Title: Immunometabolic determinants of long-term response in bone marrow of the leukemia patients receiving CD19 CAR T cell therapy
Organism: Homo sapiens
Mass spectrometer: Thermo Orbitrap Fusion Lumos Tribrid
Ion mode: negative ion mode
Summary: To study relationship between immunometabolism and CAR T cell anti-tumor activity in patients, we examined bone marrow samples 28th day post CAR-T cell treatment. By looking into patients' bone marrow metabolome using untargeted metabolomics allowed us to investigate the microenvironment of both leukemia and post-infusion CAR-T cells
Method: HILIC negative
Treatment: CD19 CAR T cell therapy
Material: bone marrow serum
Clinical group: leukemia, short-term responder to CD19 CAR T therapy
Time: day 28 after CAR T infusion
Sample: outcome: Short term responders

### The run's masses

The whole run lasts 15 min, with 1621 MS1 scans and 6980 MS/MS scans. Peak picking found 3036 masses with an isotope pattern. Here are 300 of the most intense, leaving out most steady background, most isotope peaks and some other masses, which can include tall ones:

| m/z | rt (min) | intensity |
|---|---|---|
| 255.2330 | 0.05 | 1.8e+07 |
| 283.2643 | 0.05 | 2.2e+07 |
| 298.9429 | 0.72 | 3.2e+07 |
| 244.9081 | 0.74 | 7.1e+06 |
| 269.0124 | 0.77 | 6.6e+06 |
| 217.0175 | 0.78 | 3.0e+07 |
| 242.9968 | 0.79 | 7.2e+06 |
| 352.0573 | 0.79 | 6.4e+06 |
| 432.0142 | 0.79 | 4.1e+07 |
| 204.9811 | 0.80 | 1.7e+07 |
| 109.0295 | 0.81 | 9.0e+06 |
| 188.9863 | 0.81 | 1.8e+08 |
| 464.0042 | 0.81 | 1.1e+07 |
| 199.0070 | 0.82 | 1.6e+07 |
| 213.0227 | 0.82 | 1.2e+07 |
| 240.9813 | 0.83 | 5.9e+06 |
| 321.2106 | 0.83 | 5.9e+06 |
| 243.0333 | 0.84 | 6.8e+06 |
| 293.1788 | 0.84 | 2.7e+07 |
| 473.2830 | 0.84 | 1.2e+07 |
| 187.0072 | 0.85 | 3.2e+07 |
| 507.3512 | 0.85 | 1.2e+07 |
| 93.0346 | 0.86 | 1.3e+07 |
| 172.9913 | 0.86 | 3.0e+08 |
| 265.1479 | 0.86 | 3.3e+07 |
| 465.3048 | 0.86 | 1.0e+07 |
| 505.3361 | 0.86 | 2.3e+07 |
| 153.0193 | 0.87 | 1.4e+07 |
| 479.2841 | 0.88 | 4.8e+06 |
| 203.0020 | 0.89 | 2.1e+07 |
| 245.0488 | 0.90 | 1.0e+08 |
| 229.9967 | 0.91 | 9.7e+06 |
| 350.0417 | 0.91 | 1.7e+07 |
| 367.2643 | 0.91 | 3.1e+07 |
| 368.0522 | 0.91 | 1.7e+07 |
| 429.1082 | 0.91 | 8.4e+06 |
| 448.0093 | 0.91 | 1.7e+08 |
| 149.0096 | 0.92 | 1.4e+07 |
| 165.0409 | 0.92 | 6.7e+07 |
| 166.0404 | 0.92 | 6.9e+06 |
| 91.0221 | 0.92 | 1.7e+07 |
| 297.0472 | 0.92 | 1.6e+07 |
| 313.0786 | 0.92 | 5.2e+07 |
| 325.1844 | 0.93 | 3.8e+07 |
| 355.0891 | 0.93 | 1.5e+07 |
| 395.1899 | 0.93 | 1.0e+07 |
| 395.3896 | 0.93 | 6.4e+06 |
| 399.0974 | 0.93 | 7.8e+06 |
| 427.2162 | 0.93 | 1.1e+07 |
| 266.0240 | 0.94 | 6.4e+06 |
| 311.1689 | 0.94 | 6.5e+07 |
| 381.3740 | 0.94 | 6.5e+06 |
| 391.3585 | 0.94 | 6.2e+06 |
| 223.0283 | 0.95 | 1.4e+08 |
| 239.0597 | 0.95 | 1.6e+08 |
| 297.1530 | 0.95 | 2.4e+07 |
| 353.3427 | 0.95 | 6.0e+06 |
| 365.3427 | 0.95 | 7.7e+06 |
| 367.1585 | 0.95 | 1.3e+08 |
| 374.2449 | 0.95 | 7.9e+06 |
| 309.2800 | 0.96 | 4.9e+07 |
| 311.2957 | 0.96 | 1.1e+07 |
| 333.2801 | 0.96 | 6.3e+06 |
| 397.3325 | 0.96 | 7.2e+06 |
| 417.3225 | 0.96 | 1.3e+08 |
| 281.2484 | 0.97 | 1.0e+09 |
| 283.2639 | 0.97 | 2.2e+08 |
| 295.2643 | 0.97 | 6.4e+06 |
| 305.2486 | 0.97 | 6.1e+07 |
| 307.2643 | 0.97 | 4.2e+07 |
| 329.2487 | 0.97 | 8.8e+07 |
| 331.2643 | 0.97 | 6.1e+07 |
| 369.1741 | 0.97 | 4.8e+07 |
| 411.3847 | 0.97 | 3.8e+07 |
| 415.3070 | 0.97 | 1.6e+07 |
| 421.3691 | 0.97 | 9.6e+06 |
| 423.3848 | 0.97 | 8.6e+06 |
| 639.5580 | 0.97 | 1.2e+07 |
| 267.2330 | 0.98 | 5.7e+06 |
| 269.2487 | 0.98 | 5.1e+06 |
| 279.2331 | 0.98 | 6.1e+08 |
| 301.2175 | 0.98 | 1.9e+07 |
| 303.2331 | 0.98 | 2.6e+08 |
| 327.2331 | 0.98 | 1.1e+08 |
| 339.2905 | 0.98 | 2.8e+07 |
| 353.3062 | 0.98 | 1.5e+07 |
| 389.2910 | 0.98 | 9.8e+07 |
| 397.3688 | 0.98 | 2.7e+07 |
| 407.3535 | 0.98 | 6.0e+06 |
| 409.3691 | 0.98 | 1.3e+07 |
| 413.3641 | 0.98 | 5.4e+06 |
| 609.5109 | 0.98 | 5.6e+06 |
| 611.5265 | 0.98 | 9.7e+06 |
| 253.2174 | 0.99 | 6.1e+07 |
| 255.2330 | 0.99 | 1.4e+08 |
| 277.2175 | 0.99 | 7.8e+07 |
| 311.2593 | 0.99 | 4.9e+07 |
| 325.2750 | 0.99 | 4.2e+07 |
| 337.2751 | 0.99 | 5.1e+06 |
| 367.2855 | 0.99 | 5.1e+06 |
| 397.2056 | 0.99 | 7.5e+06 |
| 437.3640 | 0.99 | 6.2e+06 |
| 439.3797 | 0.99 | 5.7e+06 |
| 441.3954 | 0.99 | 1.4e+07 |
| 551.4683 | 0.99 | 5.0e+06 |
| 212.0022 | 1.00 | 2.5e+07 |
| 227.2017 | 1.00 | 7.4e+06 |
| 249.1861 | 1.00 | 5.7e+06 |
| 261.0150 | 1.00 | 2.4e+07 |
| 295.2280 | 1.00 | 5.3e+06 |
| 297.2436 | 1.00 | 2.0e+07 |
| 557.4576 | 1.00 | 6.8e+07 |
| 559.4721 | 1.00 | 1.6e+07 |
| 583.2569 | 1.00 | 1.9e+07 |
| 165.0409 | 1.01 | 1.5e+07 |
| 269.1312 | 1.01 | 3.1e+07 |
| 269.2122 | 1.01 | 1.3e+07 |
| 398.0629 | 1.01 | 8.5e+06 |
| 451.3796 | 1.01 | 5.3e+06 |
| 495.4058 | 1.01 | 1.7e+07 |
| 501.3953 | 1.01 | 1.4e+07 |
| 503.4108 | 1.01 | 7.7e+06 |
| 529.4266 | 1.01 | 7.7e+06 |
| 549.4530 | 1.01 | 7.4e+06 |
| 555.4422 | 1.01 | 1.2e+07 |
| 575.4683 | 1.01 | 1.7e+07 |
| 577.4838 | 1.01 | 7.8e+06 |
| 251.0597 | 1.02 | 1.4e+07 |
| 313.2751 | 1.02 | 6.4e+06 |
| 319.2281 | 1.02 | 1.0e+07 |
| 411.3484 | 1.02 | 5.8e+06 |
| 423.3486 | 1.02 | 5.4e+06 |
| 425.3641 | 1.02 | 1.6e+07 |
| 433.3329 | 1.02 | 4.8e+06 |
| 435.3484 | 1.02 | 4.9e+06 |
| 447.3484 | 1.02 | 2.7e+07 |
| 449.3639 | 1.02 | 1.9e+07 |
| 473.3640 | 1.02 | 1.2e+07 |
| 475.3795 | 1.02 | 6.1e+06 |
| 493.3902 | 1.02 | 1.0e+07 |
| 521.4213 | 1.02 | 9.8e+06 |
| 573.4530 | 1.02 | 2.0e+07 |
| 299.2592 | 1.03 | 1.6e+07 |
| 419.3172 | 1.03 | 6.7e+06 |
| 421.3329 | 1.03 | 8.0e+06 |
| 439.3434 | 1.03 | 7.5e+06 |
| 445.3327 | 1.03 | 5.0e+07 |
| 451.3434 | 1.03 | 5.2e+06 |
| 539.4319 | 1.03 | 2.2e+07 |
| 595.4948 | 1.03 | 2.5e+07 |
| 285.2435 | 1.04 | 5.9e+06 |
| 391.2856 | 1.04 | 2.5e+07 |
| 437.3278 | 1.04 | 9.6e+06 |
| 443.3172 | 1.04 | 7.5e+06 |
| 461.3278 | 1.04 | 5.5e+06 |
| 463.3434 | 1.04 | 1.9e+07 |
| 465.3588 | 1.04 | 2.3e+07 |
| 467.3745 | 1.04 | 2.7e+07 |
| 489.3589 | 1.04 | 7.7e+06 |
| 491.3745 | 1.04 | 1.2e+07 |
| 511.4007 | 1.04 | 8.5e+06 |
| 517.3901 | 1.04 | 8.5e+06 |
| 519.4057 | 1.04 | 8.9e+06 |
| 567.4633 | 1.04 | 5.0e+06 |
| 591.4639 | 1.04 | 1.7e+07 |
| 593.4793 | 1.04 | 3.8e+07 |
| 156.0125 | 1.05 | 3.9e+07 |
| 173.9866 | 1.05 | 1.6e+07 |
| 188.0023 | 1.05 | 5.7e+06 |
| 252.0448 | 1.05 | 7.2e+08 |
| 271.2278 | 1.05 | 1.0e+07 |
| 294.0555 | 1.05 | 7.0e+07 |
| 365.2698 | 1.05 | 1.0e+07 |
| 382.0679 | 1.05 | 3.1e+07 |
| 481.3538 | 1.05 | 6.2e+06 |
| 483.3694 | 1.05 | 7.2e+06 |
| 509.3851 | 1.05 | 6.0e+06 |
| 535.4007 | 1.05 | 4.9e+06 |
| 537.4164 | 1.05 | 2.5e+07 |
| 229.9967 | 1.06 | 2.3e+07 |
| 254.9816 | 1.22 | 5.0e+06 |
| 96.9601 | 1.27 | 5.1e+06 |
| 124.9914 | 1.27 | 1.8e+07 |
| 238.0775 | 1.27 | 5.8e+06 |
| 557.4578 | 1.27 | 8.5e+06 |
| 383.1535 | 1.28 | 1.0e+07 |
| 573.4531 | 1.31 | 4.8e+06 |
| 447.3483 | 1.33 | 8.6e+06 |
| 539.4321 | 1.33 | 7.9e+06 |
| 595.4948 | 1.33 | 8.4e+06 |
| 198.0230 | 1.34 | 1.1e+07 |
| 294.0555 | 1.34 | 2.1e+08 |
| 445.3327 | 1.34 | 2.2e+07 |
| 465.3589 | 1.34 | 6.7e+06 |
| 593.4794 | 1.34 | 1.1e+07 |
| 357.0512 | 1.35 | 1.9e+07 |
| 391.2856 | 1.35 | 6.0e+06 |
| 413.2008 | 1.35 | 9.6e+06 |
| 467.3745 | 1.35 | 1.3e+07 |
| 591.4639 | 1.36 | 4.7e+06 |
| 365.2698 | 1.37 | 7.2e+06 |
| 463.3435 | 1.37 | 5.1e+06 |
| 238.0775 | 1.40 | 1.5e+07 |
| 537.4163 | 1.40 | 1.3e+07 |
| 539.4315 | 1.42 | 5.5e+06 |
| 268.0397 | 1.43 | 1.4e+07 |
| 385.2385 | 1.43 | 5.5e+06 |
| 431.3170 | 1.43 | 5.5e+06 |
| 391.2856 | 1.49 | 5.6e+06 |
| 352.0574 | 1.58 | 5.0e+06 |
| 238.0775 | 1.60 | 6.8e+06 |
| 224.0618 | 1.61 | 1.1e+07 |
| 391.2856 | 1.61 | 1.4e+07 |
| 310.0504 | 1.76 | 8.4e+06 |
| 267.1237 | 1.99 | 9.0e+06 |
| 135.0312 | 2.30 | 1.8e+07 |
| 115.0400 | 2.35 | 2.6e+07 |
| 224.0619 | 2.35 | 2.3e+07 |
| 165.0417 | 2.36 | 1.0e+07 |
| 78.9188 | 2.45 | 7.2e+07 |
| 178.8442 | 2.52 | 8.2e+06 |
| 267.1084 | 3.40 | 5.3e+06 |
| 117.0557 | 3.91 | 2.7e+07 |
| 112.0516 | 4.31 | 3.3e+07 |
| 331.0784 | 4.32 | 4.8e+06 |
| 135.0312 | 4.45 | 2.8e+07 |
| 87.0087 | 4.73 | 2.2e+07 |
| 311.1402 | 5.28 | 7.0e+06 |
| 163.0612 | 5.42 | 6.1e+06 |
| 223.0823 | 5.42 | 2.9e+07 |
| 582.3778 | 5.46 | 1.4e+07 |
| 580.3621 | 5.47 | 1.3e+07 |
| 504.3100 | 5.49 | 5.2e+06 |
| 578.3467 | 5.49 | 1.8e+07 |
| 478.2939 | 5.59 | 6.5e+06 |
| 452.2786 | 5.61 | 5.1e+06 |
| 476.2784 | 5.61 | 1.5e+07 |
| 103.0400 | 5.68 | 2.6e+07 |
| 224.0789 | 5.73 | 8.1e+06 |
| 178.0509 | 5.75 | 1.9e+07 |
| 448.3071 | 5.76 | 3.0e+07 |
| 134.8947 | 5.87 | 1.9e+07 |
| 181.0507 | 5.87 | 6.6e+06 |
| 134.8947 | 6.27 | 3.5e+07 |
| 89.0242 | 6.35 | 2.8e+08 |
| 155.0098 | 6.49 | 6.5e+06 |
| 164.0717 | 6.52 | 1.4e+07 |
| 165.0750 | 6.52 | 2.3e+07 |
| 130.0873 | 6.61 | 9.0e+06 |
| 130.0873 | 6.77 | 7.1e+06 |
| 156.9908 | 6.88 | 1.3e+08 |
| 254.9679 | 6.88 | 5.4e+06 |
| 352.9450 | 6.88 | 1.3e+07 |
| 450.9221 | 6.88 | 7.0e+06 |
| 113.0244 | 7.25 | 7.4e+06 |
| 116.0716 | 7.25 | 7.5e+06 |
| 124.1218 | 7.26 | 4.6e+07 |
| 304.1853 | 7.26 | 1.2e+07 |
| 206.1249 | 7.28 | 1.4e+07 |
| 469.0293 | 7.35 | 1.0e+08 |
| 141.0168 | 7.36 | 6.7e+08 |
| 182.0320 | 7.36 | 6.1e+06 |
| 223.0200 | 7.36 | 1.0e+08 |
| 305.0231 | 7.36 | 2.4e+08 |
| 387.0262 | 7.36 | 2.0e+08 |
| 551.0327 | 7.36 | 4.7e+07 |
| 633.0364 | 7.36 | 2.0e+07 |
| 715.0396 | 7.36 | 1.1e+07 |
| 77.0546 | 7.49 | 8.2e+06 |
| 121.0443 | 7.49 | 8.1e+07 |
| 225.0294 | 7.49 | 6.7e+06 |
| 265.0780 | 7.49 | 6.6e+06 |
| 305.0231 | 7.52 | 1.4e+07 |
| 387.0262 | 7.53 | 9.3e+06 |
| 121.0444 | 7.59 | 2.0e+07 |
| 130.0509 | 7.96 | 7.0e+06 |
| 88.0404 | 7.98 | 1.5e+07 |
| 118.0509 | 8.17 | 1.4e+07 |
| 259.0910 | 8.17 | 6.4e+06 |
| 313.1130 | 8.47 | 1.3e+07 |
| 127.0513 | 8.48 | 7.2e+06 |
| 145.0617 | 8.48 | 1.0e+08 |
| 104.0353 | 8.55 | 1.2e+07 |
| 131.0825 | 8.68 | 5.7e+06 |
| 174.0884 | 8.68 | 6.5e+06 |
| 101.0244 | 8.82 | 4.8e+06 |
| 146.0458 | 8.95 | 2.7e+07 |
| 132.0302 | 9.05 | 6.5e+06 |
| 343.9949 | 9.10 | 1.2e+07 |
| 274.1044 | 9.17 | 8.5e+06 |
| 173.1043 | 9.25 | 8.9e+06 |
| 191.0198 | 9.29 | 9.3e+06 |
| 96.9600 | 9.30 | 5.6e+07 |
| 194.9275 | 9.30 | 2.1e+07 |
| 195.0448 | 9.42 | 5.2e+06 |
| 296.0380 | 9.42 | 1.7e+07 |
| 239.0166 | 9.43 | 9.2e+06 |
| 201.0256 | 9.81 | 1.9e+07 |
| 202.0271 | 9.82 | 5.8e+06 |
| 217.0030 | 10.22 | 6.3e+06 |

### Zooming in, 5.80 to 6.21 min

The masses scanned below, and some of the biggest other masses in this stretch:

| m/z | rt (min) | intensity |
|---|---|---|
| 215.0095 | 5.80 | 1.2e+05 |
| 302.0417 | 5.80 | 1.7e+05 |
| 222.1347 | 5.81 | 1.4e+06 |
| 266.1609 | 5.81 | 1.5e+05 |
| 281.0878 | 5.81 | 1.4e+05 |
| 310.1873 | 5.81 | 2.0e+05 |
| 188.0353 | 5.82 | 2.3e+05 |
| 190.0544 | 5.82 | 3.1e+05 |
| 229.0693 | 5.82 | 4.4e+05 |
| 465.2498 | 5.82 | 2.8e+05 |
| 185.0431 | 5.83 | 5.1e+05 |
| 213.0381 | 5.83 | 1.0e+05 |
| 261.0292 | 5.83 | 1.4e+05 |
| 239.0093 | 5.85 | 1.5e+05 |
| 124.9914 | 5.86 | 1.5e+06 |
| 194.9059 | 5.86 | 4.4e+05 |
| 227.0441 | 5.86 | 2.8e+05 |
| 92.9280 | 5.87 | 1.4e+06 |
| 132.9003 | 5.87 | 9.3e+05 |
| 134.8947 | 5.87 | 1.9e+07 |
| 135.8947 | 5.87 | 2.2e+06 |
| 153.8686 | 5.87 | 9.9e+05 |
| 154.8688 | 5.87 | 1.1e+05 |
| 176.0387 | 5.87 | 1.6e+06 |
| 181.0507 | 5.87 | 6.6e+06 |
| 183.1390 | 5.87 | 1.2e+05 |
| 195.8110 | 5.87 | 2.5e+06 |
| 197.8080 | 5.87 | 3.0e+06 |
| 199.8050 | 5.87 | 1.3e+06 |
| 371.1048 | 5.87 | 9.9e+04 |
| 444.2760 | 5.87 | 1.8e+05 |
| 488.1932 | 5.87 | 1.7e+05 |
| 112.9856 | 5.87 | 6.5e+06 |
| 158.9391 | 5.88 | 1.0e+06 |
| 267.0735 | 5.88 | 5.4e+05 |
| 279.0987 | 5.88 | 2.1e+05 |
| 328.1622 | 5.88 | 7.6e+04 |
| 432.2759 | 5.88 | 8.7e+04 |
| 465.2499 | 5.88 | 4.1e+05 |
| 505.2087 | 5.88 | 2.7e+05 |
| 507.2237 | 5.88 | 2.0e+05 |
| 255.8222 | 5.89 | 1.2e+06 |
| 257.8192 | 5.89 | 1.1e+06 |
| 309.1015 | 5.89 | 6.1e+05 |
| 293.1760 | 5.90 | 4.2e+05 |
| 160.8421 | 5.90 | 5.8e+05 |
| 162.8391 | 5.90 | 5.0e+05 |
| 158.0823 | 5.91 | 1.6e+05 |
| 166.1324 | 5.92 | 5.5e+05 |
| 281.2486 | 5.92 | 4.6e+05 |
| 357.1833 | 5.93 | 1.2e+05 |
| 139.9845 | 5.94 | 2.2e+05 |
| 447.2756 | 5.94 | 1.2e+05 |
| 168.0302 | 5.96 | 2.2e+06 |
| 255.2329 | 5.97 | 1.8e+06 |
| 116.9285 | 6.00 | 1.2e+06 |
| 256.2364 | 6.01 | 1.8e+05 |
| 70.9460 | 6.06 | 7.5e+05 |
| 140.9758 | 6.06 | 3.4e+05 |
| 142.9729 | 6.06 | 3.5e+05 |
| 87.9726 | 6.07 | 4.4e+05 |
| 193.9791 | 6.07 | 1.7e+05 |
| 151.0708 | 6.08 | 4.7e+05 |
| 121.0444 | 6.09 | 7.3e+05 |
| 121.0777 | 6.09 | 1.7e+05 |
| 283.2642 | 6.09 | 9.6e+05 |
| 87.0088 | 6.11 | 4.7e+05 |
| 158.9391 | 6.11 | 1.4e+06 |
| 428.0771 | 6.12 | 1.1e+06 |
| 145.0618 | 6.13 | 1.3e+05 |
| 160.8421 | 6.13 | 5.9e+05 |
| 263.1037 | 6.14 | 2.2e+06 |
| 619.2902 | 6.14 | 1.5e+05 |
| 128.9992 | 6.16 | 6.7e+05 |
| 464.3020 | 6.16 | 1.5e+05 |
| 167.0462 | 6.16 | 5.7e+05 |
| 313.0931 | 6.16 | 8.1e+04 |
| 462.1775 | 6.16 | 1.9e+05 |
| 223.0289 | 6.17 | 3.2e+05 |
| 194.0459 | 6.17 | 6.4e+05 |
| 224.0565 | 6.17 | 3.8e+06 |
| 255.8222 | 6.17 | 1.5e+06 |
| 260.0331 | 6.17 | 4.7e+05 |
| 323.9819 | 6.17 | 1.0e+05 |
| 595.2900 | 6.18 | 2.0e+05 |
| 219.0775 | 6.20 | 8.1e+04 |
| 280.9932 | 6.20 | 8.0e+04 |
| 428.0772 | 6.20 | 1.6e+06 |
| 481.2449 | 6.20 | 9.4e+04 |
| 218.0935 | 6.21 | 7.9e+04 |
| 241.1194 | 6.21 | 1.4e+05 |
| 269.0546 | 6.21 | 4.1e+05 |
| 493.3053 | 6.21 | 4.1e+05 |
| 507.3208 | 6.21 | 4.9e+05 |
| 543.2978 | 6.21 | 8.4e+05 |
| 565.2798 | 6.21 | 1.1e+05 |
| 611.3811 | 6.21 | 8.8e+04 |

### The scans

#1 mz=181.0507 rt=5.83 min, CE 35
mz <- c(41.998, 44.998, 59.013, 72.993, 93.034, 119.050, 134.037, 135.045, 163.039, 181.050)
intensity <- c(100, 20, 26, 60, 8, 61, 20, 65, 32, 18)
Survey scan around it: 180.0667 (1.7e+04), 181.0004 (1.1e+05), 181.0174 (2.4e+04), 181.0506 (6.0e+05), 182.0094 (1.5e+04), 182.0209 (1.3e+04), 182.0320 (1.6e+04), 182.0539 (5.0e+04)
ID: Composition C9H9O4-; not identified further. Confidence 0.99.
Peak assignments:
m/z 44.998 CHO2-
m/z 59.013 C2H3O2-
m/z 72.993 C2HO3-
m/z 93.034 C6H5O- (loss of C3H4O3)
m/z 119.050 C8H7O- (loss of CH2O3)
m/z 134.037 C8H6O2-•
m/z 135.045 C8H7O2- (loss of CH2O2)
m/z 163.039 C9H7O3- (loss of H2O)
m/z 181.050 C9H9O4- precursor

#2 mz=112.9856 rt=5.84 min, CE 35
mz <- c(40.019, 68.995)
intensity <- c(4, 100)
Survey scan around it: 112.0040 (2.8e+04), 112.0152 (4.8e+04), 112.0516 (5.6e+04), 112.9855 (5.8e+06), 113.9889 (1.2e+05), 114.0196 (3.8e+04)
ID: Tentatively Trifluoroacetic acid, O=C(O)C(F)(F)F or a related isomer (C2HF3O2, [M-H]-). Confidence 0.52. Class: Carboxylic acids and derivatives.
Peak assignments:
m/z 68.995 CF3- (loss of CO2)
Possible structures for C2HF3O2 [M-H]- (probability):
Trifluoroacetic acid, O=C(O)C(F)(F)F: 0.49
other: 0.51

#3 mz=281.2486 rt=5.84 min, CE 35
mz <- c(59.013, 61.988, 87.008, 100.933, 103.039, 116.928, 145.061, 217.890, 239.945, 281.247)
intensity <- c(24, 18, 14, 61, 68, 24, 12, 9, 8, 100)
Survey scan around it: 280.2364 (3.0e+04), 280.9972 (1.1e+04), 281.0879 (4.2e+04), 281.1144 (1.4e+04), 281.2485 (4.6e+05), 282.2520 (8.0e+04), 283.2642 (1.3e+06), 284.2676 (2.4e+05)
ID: Best ion formula, uncertain: C18H33O2-. A better scan would help confirm this. Much of the strong signal is not assigned to this ion.

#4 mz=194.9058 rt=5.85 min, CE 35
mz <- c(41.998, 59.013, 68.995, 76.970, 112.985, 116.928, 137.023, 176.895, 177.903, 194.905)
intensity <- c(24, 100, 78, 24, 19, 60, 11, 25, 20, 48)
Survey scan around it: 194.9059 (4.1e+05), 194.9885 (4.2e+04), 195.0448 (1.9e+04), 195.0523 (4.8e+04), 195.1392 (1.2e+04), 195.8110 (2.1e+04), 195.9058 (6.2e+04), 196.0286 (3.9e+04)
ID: Mass differences fit H2O to 176.895. No formula scored well. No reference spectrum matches.

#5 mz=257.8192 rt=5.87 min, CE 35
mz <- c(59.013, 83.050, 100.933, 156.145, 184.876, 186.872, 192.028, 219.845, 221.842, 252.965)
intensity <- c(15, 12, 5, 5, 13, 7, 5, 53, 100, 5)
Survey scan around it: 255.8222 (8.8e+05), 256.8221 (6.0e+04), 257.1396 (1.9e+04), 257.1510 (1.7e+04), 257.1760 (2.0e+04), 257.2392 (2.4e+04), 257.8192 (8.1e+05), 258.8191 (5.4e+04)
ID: Likely inorganic or metal-containing ion. Confidence 0.80.

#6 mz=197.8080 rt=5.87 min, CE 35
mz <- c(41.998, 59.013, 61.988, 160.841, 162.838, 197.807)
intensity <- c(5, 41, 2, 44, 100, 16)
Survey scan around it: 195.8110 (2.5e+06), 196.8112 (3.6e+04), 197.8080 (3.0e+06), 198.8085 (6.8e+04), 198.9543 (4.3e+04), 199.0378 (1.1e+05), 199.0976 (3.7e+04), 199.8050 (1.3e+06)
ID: Likely inorganic or metal-containing ion. Confidence 0.80.

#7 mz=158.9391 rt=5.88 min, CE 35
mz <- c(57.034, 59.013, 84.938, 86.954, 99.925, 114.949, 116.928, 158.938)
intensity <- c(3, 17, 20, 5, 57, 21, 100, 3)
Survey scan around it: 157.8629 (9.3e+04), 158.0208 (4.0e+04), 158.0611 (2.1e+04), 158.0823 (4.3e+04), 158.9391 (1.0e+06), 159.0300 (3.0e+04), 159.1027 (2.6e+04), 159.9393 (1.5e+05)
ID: Likely inorganic or metal-containing ion. Confidence 0.80.

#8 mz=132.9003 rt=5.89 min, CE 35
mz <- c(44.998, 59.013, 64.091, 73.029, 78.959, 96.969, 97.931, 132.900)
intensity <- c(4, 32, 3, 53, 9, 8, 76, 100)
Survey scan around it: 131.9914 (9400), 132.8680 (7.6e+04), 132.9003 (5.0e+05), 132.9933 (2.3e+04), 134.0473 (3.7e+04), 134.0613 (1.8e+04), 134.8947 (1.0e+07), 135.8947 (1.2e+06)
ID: No formula scored well. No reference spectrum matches.

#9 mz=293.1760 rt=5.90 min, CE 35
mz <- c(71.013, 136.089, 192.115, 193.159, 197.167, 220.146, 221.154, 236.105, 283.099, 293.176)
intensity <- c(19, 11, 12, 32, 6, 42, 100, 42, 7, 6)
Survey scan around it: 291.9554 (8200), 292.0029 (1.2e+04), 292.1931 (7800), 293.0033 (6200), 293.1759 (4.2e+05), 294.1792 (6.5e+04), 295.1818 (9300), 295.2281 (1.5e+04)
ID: [M-H]- of C17H26O4; probably CC(C)(C)C1=CC(O)(CCC(=O)O)C=C(C(C)(C)C)C1=O or a near isomer. Confidence 0.81.
Peak assignments:
m/z 71.013 C3H3O2-
m/z 136.089 C9H12O-•
m/z 192.115 C12H16O2-•
m/z 193.159 C13H21O-
m/z 220.146 C14H20O2-•
m/z 221.154 C14H21O2- (loss of C3H4O2)
m/z 236.105 C13H16O4-•
m/z 293.176 C17H25O4- precursor
Possible structures for C17H26O4 [M-H]- (probability):
CC(C)(C)C1=CC(O)(CCC(=O)O)C=C(C(C)(C)C)C1=O: 0.47
other: 0.53

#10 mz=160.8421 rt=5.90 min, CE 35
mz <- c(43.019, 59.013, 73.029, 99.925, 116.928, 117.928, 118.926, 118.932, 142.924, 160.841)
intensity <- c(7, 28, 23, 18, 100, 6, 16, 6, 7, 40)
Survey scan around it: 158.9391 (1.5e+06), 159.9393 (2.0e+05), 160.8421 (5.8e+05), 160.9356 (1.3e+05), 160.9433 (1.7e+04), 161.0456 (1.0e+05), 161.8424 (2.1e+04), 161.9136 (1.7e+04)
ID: No formula scored well. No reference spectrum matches.

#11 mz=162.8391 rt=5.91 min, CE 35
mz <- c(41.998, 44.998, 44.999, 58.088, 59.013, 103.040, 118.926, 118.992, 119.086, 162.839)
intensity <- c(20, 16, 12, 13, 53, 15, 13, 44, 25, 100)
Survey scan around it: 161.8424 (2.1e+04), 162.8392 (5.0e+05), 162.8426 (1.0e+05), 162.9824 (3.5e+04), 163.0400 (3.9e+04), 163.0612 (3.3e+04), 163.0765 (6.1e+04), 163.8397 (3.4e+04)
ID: No formula scored well. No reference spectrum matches.

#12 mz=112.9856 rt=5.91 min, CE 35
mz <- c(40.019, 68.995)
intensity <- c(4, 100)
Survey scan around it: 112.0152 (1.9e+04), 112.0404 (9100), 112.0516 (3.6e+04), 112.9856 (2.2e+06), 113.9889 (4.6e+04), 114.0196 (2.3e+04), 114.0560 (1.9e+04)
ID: Tentatively Trifluoroacetic acid, O=C(O)C(F)(F)F or a related isomer (C2HF3O2, [M-H]-). Confidence 0.52. Class: Carboxylic acids and derivatives.
Peak assignments:
m/z 68.995 CF3- (loss of CO2)
Possible structures for C2HF3O2 [M-H]- (probability):
Trifluoroacetic acid, O=C(O)C(F)(F)F: 0.49
other: 0.51

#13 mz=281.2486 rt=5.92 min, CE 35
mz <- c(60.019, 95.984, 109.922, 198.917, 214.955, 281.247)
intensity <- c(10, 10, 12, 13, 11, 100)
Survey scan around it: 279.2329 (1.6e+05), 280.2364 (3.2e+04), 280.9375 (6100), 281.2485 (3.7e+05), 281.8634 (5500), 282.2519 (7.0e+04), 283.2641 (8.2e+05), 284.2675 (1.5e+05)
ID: Best ion formula, uncertain: C18H33O2-.

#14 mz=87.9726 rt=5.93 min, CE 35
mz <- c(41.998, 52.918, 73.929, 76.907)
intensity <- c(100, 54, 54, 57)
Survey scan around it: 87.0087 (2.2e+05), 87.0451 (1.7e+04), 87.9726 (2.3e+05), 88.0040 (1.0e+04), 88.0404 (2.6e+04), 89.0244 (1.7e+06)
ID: Likely inorganic or metal-containing ion. Confidence 0.65.

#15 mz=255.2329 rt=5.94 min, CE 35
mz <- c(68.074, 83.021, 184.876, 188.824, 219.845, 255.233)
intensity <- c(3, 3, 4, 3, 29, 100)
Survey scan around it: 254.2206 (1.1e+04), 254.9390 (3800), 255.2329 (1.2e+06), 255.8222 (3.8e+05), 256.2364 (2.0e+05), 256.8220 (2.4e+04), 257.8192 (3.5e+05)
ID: Best ion formula, uncertain: C16H31O2-.

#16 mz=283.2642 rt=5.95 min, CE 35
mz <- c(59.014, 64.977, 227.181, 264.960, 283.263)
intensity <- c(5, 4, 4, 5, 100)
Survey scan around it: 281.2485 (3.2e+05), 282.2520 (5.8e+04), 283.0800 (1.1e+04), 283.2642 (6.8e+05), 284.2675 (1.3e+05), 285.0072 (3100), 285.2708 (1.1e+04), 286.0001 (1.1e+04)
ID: Likely formula C18H36O2 ([M-H]-, ion C18H35O2-).

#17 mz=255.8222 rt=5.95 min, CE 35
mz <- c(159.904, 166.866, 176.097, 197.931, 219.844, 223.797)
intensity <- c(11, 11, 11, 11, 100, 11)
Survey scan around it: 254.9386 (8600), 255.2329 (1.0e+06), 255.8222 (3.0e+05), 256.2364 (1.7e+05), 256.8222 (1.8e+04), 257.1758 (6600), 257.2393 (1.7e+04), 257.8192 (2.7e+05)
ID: Likely inorganic or metal-containing ion. Confidence 0.65. The spectrum may be mixed.

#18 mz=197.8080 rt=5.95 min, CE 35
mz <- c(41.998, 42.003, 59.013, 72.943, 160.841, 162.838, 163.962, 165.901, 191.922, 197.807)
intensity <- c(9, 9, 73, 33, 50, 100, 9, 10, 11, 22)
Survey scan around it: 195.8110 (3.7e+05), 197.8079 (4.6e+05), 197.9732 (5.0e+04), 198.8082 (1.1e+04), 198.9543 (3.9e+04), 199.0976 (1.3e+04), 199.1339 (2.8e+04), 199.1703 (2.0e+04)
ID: Likely inorganic or metal-containing ion. Confidence 0.80.

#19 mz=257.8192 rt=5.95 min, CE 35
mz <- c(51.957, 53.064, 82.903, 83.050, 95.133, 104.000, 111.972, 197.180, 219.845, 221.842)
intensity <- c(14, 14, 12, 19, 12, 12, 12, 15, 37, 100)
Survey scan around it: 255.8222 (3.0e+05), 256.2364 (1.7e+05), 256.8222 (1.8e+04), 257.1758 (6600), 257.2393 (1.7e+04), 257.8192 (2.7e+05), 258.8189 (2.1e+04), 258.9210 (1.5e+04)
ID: Likely inorganic or metal-containing ion. A better scan would help confirm this. Confidence 0.78.

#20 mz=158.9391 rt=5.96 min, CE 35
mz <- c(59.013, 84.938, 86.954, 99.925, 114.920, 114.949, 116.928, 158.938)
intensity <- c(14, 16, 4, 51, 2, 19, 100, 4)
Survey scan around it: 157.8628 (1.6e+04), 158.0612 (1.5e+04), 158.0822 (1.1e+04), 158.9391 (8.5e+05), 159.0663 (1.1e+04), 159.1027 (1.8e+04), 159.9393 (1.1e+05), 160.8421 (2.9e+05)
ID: Likely inorganic or metal-containing ion. Confidence 0.80.

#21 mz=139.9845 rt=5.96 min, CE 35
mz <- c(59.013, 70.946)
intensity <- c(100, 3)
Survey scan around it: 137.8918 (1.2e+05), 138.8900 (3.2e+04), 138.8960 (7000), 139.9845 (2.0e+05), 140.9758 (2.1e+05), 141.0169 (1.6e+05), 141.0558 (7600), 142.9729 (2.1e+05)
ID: Likely formula C2H7NO2S2 ([M-H]-, ion C2H6NO2S2-). A better scan would help confirm this. Confidence 0.87.
Peak assignments:
m/z 59.013 C2H3O2- (loss of H3NS2)
Possible structures for C2H7NO2S2 [M-H]- (probability):
Thiotaurine, NCCS(=O)(O)=S: 0.20
[hydroxysulfonothioyl(methyl)amino]methane, CN(C)S(=O)(O)=S: 0.06
other: 0.74

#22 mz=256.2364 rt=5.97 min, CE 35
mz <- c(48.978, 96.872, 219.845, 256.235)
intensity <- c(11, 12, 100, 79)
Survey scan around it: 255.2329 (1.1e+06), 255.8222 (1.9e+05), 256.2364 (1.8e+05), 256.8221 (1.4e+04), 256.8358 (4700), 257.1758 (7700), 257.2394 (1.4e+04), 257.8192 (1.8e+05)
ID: Composition C16H31O2-; not identified further. The selected precursor is its M+1 isotope peak. The spectrum may be mixed.

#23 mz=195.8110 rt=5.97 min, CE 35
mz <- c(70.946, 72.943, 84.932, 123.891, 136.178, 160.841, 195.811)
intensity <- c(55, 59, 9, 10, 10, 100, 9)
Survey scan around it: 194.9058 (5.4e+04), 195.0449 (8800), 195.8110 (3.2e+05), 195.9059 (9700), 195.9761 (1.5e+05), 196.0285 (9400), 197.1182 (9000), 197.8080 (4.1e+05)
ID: Likely inorganic or metal-containing ion. Confidence 0.80.

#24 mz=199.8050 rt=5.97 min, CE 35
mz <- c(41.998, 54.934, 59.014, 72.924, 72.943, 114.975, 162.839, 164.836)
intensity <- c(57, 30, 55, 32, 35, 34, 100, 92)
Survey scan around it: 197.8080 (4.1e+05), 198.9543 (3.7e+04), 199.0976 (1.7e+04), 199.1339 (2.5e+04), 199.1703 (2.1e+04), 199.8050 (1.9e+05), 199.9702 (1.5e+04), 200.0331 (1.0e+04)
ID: Likely inorganic or metal-containing ion. Confidence 0.80.

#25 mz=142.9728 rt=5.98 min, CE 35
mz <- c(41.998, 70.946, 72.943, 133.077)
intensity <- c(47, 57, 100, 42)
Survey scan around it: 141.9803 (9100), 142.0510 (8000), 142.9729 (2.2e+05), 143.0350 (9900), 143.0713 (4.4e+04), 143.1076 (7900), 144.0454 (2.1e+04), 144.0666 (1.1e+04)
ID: Likely inorganic or metal-containing ion. A better scan would help confirm this. Confidence 0.77.

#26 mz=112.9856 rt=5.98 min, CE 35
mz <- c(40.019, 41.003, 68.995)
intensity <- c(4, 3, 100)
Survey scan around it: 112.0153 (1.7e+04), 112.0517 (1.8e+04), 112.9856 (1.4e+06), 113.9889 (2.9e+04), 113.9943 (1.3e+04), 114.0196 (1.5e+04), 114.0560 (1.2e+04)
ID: Tentatively Trifluoroacetic acid, O=C(O)C(F)(F)F or a related isomer (C2HF3O2, [M-H]-). Confidence 0.52. Class: Carboxylic acids and derivatives.
Peak assignments:
m/z 68.995 CF3- (loss of CO2)
Possible structures for C2HF3O2 [M-H]- (probability):
Trifluoroacetic acid, O=C(O)C(F)(F)F: 0.49
other: 0.51

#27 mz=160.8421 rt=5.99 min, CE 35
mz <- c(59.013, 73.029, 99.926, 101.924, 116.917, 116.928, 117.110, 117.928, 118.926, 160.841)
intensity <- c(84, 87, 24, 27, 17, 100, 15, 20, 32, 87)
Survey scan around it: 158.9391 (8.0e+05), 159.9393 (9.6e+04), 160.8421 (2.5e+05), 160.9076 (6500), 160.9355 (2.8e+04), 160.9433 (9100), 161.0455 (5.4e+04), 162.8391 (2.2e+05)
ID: No formula scored well. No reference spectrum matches.

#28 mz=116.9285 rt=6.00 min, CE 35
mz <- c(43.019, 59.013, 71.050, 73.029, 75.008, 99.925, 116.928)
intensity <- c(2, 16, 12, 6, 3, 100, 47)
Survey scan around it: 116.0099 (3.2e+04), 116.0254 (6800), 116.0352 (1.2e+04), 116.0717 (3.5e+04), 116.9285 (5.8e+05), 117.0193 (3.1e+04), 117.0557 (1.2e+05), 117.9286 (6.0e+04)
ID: No formula scored well. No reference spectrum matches.

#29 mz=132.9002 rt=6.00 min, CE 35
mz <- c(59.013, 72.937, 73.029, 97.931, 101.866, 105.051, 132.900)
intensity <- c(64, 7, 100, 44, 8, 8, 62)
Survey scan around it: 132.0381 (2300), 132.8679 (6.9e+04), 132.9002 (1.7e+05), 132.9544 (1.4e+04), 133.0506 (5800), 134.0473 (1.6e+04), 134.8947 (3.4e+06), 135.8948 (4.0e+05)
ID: No formula scored well. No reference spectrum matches.

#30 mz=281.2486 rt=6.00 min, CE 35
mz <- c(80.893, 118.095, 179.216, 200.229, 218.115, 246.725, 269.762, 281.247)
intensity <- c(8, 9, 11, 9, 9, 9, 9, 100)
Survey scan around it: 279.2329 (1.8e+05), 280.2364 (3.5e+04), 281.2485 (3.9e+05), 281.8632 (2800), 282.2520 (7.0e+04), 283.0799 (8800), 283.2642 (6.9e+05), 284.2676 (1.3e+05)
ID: Best ion formula, uncertain: C18H33O2-.

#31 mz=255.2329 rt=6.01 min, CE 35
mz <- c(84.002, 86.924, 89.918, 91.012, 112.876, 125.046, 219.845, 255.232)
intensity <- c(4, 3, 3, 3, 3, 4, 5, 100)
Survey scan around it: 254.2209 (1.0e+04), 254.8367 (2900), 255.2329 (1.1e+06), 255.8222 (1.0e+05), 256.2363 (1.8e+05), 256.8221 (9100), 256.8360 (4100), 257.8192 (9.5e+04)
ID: Best ion formula, uncertain: C16H31O2-.

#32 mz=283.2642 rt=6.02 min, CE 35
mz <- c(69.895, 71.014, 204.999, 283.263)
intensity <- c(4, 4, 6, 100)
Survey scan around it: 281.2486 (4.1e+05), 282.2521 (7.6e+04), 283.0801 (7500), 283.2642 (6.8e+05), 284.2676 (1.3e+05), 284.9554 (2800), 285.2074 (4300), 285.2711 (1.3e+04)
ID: Best ion formula, uncertain: C18H35O2-.

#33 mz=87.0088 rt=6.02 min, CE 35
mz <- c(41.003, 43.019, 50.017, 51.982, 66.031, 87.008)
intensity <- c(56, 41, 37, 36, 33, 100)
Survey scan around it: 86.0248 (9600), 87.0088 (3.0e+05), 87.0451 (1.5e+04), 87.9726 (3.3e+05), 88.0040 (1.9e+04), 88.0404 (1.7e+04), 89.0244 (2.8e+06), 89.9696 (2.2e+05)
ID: Composition C3H3O3-; not identified further.

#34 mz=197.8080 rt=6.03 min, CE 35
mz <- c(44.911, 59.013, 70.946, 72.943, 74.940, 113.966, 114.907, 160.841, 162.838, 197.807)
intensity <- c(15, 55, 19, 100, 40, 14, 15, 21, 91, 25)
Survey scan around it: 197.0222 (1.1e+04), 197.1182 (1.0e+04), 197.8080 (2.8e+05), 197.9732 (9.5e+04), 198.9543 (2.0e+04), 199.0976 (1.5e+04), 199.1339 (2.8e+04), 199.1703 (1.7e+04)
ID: Likely inorganic or metal-containing ion. Confidence 0.80.

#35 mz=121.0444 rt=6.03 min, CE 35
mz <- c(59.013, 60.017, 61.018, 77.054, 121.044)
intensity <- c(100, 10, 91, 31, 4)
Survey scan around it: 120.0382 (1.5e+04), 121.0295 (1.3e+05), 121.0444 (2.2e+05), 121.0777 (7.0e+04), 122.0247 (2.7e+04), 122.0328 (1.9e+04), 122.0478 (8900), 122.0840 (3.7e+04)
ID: Mass differences fit CO2 to 77.054. No formula scored well. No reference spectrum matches.

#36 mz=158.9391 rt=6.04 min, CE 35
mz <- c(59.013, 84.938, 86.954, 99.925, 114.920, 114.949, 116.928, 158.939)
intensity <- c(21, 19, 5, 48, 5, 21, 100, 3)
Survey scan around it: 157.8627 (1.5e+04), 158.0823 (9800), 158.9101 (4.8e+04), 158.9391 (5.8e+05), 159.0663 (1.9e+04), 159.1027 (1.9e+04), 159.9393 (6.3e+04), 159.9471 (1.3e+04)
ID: Likely inorganic or metal-containing ion. Confidence 0.80.

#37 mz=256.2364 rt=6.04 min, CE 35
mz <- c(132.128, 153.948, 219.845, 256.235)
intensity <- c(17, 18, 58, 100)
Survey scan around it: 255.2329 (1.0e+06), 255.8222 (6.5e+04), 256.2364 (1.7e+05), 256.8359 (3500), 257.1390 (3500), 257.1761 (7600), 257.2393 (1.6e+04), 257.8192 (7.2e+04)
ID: Composition C16H31O2-; not identified further. The selected precursor is its M+1 isotope peak.

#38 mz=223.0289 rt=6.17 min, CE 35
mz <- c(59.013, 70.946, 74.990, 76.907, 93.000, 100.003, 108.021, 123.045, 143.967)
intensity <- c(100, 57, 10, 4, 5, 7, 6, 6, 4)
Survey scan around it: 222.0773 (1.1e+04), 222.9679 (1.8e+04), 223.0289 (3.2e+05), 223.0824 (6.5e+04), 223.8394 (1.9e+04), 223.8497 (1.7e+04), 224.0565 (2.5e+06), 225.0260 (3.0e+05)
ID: By mass alone: 59.013 C2H3O2-. No formula scored well. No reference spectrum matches.

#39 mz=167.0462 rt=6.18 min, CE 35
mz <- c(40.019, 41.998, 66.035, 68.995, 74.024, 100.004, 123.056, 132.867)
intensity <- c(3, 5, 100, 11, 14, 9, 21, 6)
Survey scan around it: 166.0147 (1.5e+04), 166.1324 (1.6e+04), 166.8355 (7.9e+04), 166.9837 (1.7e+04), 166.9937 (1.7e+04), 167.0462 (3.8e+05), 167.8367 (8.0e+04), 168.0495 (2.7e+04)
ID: Tentatively 2-(1H-pyrrole-2-carbonylamino)acetic acid, O=C(O)CNC(=O)c1ccc[nH]1 (C7H8N2O3, [M-H]-). Confidence 0.53. Class: Carboxylic acids and derivatives.
Peak assignments:
m/z 41.998 CNO-
m/z 66.035 C4H4N-
m/z 74.024 C2H4NO2- (loss of C5H3NO)
m/z 100.004 C3H2NO3- (loss of C4H5N)
m/z 123.056 C6H7N2O- (loss of CO2)
Possible structures for C7H8N2O3 [M-H]- (probability):
2-(1H-pyrrole-2-carbonylamino)acetic acid, O=C(O)CNC(=O)c1ccc[nH]1: 0.53
other: 0.47

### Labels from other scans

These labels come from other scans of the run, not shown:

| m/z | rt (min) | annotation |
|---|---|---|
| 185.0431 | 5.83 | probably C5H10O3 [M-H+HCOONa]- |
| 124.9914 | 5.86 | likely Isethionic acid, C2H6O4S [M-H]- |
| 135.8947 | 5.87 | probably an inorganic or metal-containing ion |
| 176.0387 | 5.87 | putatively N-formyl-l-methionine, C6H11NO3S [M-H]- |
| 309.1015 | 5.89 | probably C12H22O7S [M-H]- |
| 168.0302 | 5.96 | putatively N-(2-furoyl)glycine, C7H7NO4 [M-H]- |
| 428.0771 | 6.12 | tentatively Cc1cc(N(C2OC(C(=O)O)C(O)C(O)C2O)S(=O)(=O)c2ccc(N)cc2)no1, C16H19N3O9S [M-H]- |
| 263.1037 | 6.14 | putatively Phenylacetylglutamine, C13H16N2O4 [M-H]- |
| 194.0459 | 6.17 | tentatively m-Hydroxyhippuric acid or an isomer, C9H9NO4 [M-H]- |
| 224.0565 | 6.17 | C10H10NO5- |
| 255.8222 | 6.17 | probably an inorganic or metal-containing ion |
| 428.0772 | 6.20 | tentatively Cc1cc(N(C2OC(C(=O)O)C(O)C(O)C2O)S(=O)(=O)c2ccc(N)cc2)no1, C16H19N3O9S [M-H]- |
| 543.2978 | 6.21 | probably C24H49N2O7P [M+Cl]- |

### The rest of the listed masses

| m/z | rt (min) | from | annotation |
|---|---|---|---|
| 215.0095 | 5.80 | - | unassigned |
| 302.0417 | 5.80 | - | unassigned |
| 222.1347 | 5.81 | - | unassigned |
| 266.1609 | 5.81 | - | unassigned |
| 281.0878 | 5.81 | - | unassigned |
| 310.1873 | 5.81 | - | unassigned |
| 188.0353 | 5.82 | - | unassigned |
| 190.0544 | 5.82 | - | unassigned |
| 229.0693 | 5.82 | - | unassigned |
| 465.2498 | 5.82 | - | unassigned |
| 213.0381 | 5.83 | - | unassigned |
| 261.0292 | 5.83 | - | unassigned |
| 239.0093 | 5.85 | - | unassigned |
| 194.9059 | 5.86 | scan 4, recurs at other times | unassigned (perhaps background, or a peak's tail) |
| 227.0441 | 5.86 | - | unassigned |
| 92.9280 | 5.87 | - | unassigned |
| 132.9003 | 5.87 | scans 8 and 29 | unassigned |
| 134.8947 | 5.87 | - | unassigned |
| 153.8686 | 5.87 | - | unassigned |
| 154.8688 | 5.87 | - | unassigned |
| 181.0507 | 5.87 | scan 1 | C9H9O4- |
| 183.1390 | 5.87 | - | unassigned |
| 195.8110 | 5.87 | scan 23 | probably an inorganic or metal-containing ion |
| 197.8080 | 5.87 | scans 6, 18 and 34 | probably an inorganic or metal-containing ion |
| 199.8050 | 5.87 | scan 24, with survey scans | probably an isotope peak of 197.8080 |
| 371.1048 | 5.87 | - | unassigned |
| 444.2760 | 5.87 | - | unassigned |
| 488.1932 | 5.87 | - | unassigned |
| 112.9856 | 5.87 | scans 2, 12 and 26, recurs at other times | tentatively Trifluoroacetic acid or an isomer, C2HF3O2 [M-H]-, usually a lab contaminant (perhaps background, or a peak's tail) |
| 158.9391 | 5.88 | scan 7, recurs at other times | probably an inorganic or metal-containing ion (perhaps background, or a peak's tail) |
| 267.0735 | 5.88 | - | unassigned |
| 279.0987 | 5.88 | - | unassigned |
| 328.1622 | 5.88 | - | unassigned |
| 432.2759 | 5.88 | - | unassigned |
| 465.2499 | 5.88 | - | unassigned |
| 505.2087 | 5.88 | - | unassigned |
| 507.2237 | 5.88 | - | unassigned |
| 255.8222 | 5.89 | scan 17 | probably an inorganic or metal-containing ion |
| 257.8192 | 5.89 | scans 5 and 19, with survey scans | probably an isotope peak of 255.8222 |
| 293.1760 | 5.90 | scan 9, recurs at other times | likely CC(C)(C)C1=CC(O)(CCC(=O)O)C=C(C(C)(C)C)C1=O or an isomer, C17H26O4 [M-H]-, usually a lab contaminant (perhaps background, or a peak's tail) |
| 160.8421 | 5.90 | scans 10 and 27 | unassigned |
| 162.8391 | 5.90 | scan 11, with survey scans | probably an isotope peak of 160.8421 |
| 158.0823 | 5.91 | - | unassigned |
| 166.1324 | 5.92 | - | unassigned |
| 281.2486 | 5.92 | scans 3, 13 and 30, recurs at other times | tentatively C18H33O2- (the spectrum may be mixed) (perhaps background, or a peak's tail) |
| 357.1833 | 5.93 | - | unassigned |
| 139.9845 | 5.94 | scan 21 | probably C2H7NO2S2 [M-H]- |
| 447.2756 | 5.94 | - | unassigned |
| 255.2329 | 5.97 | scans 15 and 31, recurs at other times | tentatively C16H31O2- (perhaps background, or a peak's tail) |
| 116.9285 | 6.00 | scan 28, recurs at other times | unassigned (perhaps background, or a peak's tail) |
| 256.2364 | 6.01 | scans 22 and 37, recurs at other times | perhaps an isotope peak of C16H31O2- (perhaps background, or a peak's tail) |
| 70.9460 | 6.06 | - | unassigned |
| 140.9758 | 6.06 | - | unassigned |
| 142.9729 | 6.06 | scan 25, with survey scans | probably an isotope peak of 140.9758 |
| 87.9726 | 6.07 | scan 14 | probably an inorganic or metal-containing ion |
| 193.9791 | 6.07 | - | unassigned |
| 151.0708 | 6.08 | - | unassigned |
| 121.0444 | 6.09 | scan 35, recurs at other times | unassigned (perhaps background, or a peak's tail) |
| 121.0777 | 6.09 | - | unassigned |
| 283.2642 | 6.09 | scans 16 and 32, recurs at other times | probably C18H36O2 [M-H]- (perhaps background, or a peak's tail) |
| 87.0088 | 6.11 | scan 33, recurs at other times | probably C3H3O3- (perhaps background, or a peak's tail) |
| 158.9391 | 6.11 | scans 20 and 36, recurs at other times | probably an inorganic or metal-containing ion (perhaps background, or a peak's tail) |
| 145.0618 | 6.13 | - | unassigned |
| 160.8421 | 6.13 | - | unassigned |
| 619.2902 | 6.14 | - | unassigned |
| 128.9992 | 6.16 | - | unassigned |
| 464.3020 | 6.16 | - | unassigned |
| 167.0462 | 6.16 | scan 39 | tentatively 2-(1H-pyrrole-2-carbonylamino)acetic acid, C7H8N2O3 [M-H]- |
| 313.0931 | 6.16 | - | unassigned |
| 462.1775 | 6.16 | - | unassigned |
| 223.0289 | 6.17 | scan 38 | unassigned |
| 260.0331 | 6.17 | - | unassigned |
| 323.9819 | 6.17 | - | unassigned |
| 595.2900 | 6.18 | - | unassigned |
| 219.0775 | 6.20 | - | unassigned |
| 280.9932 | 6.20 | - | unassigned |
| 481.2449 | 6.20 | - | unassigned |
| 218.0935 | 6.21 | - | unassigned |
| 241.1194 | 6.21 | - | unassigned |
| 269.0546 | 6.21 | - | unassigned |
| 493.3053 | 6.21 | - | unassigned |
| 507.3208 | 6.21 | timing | probably [M-H]- of the molecule that gives 543.2978 (C24H49N2O7P) |
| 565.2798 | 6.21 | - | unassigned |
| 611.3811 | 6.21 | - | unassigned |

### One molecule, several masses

- At 6.21 min, 2 masses probably come from one molecule, C24H49N2O7P: 543.2978 [M+Cl]- and 507.3208 [M-H]-.